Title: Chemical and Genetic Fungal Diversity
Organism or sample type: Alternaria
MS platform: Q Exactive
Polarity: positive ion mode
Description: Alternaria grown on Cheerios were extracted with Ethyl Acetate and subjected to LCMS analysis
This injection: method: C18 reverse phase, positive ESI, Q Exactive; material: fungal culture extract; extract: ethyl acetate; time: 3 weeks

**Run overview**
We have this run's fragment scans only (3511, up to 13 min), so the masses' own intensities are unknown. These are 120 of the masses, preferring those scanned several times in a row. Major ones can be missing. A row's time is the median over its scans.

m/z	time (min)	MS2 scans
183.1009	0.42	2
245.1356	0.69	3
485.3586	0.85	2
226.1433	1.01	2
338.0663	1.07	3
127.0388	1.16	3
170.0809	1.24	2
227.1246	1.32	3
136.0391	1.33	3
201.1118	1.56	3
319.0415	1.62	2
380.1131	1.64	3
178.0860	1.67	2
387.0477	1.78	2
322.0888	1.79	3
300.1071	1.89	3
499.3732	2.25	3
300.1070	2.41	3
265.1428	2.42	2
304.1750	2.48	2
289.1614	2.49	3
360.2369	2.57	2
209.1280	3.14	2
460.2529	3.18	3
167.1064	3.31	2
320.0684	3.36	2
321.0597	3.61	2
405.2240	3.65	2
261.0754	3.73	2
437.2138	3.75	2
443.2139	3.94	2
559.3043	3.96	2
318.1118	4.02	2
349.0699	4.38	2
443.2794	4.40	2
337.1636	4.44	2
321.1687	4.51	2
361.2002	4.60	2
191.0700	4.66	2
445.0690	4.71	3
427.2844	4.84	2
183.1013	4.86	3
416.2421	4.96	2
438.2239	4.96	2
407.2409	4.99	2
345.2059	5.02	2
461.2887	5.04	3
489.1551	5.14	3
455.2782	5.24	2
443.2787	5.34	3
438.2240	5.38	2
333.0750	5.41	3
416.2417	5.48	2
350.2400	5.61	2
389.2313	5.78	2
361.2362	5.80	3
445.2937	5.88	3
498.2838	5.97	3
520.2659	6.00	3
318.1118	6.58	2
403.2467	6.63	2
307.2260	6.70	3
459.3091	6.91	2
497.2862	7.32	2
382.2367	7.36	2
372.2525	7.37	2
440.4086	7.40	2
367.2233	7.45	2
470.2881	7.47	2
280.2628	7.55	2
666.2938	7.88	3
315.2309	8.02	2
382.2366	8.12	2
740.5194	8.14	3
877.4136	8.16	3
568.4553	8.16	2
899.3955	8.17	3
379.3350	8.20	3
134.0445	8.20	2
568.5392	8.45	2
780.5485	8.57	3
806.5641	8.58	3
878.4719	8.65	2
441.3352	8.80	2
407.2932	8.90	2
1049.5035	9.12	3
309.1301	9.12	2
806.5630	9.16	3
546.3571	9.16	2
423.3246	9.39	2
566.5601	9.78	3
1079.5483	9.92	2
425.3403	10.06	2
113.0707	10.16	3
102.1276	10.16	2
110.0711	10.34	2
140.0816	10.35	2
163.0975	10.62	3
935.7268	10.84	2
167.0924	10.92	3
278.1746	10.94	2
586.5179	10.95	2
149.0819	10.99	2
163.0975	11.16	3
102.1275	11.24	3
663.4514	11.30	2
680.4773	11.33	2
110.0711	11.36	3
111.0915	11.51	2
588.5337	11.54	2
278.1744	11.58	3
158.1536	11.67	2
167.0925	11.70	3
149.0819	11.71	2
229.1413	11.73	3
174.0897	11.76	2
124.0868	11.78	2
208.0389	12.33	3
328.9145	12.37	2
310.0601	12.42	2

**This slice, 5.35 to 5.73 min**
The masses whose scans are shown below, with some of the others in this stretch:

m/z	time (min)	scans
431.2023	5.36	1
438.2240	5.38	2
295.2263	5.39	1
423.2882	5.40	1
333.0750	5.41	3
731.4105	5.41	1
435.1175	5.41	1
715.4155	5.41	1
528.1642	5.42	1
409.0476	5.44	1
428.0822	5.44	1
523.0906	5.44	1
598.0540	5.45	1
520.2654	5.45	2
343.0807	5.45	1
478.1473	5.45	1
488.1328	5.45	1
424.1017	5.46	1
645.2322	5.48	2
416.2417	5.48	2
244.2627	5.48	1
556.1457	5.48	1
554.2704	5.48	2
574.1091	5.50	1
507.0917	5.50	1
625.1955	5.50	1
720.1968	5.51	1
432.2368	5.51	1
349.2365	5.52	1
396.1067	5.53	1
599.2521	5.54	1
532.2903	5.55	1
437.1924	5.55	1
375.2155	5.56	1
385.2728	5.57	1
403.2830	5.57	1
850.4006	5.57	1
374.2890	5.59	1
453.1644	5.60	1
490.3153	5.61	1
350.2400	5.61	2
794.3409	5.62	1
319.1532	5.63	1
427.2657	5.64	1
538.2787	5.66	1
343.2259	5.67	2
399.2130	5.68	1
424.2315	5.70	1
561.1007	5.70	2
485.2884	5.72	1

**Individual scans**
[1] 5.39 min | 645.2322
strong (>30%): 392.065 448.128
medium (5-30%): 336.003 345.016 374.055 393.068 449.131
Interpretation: Ion formula probably C33H39O13+. What was isolated is the M+2 isotope of that ion.

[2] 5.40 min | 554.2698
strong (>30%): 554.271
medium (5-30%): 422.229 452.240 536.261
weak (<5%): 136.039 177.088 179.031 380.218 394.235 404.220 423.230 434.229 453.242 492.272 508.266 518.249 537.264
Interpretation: C29H41NNaO8+; most likely C29H41NO8 as [M+Na]+. No structure assigned.
Peak formulas, by exact mass: 136.039: C7H6NO2+; 177.088: C9H14NaO2+; 179.031: C7H8NaO4+; 380.218: C22H31NNaO3+ loss of C7H10O5; 394.235: C23H33NNaO3+ loss of C6H8O5; 422.229: C24H33NNaO4+ loss of C5H8O4; 434.229: C25H33NNaO4+ loss of C4H8O4; 452.240: C25H35NNaO5+ loss of C4H6O3; 492.272: C28H39NNaO5+ loss of CH2O3; 508.266: C28H39NNaO6+ loss of CH2O2; 536.261: C29H39NNaO7+ loss of H2O; 554.271: precursor

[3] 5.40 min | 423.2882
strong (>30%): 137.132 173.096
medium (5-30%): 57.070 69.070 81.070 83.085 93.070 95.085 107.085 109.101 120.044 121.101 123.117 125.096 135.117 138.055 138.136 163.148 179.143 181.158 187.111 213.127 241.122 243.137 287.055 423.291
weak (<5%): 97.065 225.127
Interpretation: Ion formula probably C28H39O3+.
Peak formulas, by exact mass: 57.070: C4H9+; 69.070: C5H9+; 81.070: C6H9+; 83.085: C6H11+; 93.070: C7H9+; 95.085: C7H11+; 97.065: C6H9O+; 107.085: C8H11+; 109.101: C8H13+; 121.101: C9H13+; 123.117: C9H15+; 125.096: C8H13O+; 135.117: C10H15+; 137.132: C10H17+; 163.148: C12H19+; 173.096: C12H13O+; 179.143: C12H19O+; 181.158: C12H21O+; 187.111: C13H15O+; 213.127: C15H17O+; 225.127: C16H17O+ loss of C12H22O2; 241.122: C16H17O2+ loss of C12H22O; 243.137: C16H19O2+ loss of C12H20O; 423.291: precursor

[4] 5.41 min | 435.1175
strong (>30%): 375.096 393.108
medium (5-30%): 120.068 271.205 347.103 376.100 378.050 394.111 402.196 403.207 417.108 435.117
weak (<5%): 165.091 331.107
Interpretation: Formula candidates: C23H19N2O7+ 0.76; C18H24N2NaO7S+ 0.24. If right, neutral C23H18N2O7, [M+H]+. Assuming C23H19N2O7+: assigned ions: 417.108 C23H17N2O6+, 393.108 C21H17N2O6+, 375.096 C21H15N2O5+, 347.103 C20H15N2O4+, 331.107 C20H15N2O3+. Precursor loses H2O to 417.108, C2H2O to 393.108, C2H4O2 to 375.096.

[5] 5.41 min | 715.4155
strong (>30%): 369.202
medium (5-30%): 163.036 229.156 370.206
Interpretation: Ion formula probably C42H60NaO8+.
Peak formulas, by exact mass: 163.036: C7H8NaO3+; 229.156: C14H22NaO+; 369.202: C21H30NaO4+

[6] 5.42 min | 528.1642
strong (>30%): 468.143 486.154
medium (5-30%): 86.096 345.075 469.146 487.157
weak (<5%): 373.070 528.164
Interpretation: Precursor loses C2H2O to 486.154, C2H4O2 to 468.143. By mass alone: 86.096 C5H12N+.

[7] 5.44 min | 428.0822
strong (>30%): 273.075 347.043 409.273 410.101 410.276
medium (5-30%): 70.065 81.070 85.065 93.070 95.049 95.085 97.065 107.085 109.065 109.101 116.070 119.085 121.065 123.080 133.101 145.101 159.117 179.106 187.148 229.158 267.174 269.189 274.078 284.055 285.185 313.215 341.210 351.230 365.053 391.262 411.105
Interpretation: By mass alone: 159.117 C12H15+, 145.101 C11H13+, 133.101 C10H13+, 123.080 C8H11O+, 121.065 C8H9O+, 119.085 C9H11+, 116.070 C5H10NO2+, 109.101 C8H13+, 109.065 C7H9O+, 107.085 C8H11+, 97.065 C6H9O+, 95.085 C7H11+, 95.049 C6H7O+, 93.070 C7H9+, 85.065 C5H9O+, 81.070 C6H9+, 70.065 C4H8N+.

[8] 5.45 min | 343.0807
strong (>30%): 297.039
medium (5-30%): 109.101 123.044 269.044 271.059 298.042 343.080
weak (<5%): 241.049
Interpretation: C18H15O7+; most likely C18H14O7 as [M+H]+. No structure assigned.
Peak formulas, by exact mass: 123.044: C7H7O2+; 241.049: C14H9O4+ loss of C4H6O3; 269.044: C15H9O5+ loss of C3H6O2; 271.059: C15H11O5+ loss of C3H4O2; 297.039: C16H9O6+ loss of C2H6O; 343.080: precursor

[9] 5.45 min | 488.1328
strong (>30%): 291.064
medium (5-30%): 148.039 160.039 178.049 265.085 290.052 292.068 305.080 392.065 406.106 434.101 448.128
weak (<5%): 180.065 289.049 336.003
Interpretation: Ion formula probably C27H22NO8+. A better scan would help confirm this.
Peak formulas, by exact mass: 148.039: C8H6NO2+; 160.039: C9H6NO2+; 178.049: C9H8NO3+; 180.065: C9H10NO3+; 265.085: C17H13O3+; 291.064: C18H11O4+ loss of C9H11NO4; 305.080: C19H13O4+ loss of C8H9NO4; 406.106: C26H16NO4+; 434.101: C27H16NO5+ loss of 3 H2O

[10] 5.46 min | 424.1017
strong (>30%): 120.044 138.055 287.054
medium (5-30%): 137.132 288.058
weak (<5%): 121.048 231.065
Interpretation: Formula candidates: C14H22N3O10S+ 0.30. By mass alone: 138.055 C7H8NO2+, 137.132 C10H17+.

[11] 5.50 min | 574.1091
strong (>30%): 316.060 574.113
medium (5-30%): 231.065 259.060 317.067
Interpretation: Formula candidates: C31H21NNaO9+ 0.25.

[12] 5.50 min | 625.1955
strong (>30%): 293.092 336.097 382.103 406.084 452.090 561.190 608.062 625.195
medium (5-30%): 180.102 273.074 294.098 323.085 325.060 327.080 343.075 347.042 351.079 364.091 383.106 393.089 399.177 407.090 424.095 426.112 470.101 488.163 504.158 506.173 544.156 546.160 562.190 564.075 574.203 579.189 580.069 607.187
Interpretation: Level 4: C28H26F2N8O7 | [M+H]+.
Peak formulas, by exact mass: 180.102: C10H14NO2+; 273.074: C8H10FN6O4+; 336.097: C18H14N3O4+; 544.156: C26H22N7O7+ loss of C2H5F2N; 562.190: C26H26N8O7+•; 579.189: C27H25F2N8O5+ loss of CH2O2; 607.187: C28H25F2N8O6+ loss of H2O; 625.195: precursor

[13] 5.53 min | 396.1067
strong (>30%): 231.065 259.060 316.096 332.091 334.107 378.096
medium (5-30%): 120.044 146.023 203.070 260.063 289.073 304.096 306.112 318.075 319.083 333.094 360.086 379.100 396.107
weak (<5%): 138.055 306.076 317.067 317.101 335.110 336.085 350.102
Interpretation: C21H18NO7+; most likely C21H17NO7 as [M+H]+. No structure assigned.
Peak formulas, by exact mass: 120.044: C7H6NO+; 138.055: C7H8NO2+; 203.070: C12H11O3+ loss of C9H7NO4; 231.065: C13H11O4+ loss of C8H7NO3; 259.060: C14H11O5+ loss of C7H7NO2; 304.096: C19H14NO3+ loss of C2H4O4; 306.076: C18H12NO4+ loss of C3H6O3; 306.112: C19H16NO3+ loss of C2H2O4; 316.096: C20H14NO3+ loss of CH4O4; 318.075: C19H12NO4+ loss of C2H6O3; 332.091: C20H14NO4+ loss of CH2O2 + H2O; 334.107: C20H16NO4+ loss of CH2O3; 336.085: C19H14NO5+ loss of C2H4O2; 350.102: C20H16NO5+ loss of CH2O2; 360.086: C21H14NO5+ loss of 2 H2O; 378.096: C21H16NO6+ loss of H2O; 396.107: precursor

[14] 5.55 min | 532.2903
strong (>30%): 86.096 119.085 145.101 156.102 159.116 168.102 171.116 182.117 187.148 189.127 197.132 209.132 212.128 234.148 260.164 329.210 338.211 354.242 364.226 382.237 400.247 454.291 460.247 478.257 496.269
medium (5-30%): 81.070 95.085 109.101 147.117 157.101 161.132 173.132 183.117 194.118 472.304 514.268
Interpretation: Appears at about the same time as scan 2, and together they fit one molecule, C29H41NO8, as [M+Na]+ there and [M+H]+ here. So this ion is probably C29H42NO8+.
Peak formulas, by exact mass: 81.070: C6H9+; 86.096: C5H12N+; 95.085: C7H11+; 109.101: C8H13+; 119.085: C9H11+; 145.101: C11H13+; 147.117: C11H15+; 156.102: C8H14NO2+; 157.101: C12H13+; 159.116: C12H15+; 161.132: C12H17+; 168.102: C9H14NO2+; 171.116: C13H15+; 173.132: C13H17+; 182.117: C10H16NO2+; 183.117: C14H15+; 187.148: C14H19+; 189.127: C13H17O+; 194.118: C11H16NO2+; 197.132: C15H17+; 209.132: C16H17+; 212.128: C11H18NO3+; 234.148: C14H20NO2+; 260.164: C16H22NO2+; 329.210: C21H29O3+; 338.211: C22H28NO2+ loss of C7H14O6; 354.242: C23H32NO2+ loss of C6H10O6; 364.226: C24H30NO2+ loss of C5H12O6; 382.237: C24H32NO3+ loss of C5H10O5; 400.247: C24H34NO4+ loss of C5H8O4; 460.247: C29H34NO4+; 478.257: C29H36NO5+ loss of 3 H2O; 496.269: C29H38NO6+ loss of 2 H2O

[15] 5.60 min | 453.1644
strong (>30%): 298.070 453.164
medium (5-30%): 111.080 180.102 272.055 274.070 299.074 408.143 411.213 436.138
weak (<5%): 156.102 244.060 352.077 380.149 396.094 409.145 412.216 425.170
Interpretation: The ion is C24H25N2O7+.
Peak formulas, by exact mass: 111.080: C7H11O+; 156.102: C8H14NO2+; 180.102: C10H14NO2+; 244.060: C13H10NO4+; 272.055: C14H10NO5+ loss of C10H15NO2; 274.070: C14H12NO5+ loss of C10H13NO2; 298.070: C16H12NO5+ loss of C8H13NO2; 380.149: C22H22NO5+ loss of C2H3NO2; 408.143: C23H22NO6+ loss of CH3NO; 425.170: C23H25N2O6+ loss of CO; 436.138: C24H22NO7+ loss of NH3; 453.164: precursor

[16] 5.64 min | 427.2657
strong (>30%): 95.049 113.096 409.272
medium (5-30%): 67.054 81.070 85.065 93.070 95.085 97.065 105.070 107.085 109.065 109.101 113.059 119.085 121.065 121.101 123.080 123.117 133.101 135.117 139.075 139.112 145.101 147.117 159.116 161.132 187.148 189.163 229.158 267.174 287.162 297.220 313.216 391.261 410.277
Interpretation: By mass alone: 161.132 C12H17+, 159.116 C12H15+, 147.117 C11H15+, 145.101 C11H13+, 139.112 C9H15O+, 139.075 C8H11O2+, 135.117 C10H15+, 133.101 C10H13+, 123.117 C9H15+, 123.080 C8H11O+, 121.101 C9H13+, 121.065 C8H9O+, 119.085 C9H11+, 113.096 C7H13O+, 113.059 C6H9O2+, 109.101 C8H13+, 109.065 C7H9O+, 107.085 C8H11+, 105.070 C8H9+, 97.065 C6H9O+, 95.085 C7H11+, 95.049 C6H7O+, 93.070 C7H9+, 85.065 C5H9O+, 81.070 C6H9+, 67.054 C5H7+.

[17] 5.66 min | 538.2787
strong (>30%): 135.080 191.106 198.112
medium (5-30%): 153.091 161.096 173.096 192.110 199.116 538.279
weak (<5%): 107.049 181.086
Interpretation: Precursor ion composition C31H40NO7+; no structure assigned.
Peak formulas, by exact mass: 107.049: C7H7O+; 135.080: C9H11O+; 153.091: C9H13O2+; 161.096: C11H13O+; 173.096: C12H13O+; 181.086: C10H13O3+; 191.106: C12H15O2+; 198.112: C10H16NO3+; 538.279: precursor

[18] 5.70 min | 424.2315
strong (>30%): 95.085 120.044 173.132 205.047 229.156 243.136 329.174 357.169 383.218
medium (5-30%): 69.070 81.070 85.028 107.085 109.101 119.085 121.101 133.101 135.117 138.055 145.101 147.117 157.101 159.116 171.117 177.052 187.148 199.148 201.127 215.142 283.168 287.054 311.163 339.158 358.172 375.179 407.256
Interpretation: The ion is C22H34NO7+.
Peak formulas, by exact mass: 69.070: C5H9+; 81.070: C6H9+; 85.028: C4H5O2+; 95.085: C7H11+; 107.085: C8H11+; 109.101: C8H13+; 119.085: C9H11+; 121.101: C9H13+; 133.101: C10H13+; 135.117: C10H15+; 145.101: C11H13+; 147.117: C11H15+; 157.101: C12H13+; 159.116: C12H15+; 171.117: C13H15+; 173.132: C13H17+; 187.148: C14H19+; 199.148: C15H19+; 201.127: C14H17O+; 215.142: C15H19O+; 283.168: C19H23O2+; 311.163: C20H23O3+; 329.174: C20H25O4+; 339.158: C21H23O4+; 357.169: C21H25O5+; 375.179: C21H27O6+

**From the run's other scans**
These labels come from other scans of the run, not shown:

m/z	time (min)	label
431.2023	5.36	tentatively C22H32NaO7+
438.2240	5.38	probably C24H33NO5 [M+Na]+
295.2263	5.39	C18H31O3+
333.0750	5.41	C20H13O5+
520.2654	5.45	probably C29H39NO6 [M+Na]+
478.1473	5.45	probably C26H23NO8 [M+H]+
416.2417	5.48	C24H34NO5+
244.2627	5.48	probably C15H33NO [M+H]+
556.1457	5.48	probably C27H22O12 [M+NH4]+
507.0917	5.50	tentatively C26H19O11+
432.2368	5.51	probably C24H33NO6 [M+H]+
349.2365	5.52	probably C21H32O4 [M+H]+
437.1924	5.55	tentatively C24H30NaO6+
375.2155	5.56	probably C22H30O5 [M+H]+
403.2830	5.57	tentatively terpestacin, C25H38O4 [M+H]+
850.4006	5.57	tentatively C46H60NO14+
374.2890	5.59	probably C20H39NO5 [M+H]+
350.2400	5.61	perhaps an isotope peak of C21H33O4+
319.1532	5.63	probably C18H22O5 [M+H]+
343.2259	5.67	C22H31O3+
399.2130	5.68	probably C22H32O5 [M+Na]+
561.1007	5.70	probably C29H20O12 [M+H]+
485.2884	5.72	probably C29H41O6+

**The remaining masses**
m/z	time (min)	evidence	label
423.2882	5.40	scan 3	tentatively C28H39O3+
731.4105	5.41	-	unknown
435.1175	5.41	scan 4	unknown
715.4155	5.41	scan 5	tentatively C42H60NaO8+
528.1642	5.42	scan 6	unknown
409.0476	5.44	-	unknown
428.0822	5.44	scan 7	unknown
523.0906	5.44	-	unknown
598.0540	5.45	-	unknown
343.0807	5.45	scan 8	probably C18H14O7 [M+H]+
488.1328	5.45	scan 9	tentatively C27H22NO8+
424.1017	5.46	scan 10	unknown
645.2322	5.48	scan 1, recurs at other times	perhaps an isotope peak of C33H39O13+ (perhaps background, or a peak's tail)
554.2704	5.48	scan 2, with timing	probably [M+Na]+ of the molecule that gives 532.2903 (C29H41NO8)
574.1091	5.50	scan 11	unknown
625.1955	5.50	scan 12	probably C28H26F2N8O7 [M+H]+
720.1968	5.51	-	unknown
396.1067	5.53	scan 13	probably C21H17NO7 [M+H]+
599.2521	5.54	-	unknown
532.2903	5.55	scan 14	probably C29H41NO8 [M+H]+
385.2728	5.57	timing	probably [M+H-H2O]+ of the molecule that gives 403.2830 (tentatively terpestacin)
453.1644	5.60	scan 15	C24H25N2O7+
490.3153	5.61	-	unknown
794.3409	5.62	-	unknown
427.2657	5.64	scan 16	unknown
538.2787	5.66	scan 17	C31H40NO7+
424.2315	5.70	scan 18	C22H34NO7+

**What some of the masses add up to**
- At 5.55 min, 2 masses probably come from one molecule, C29H41NO8: 532.2903 [M+H]+ and 554.2704 [M+Na]+.
- At 5.57 min, 2 masses probably come from one molecule, tentatively terpestacin (C25H38O4): 403.2830 [M+H]+ and 385.2728 [M+H-H2O]+.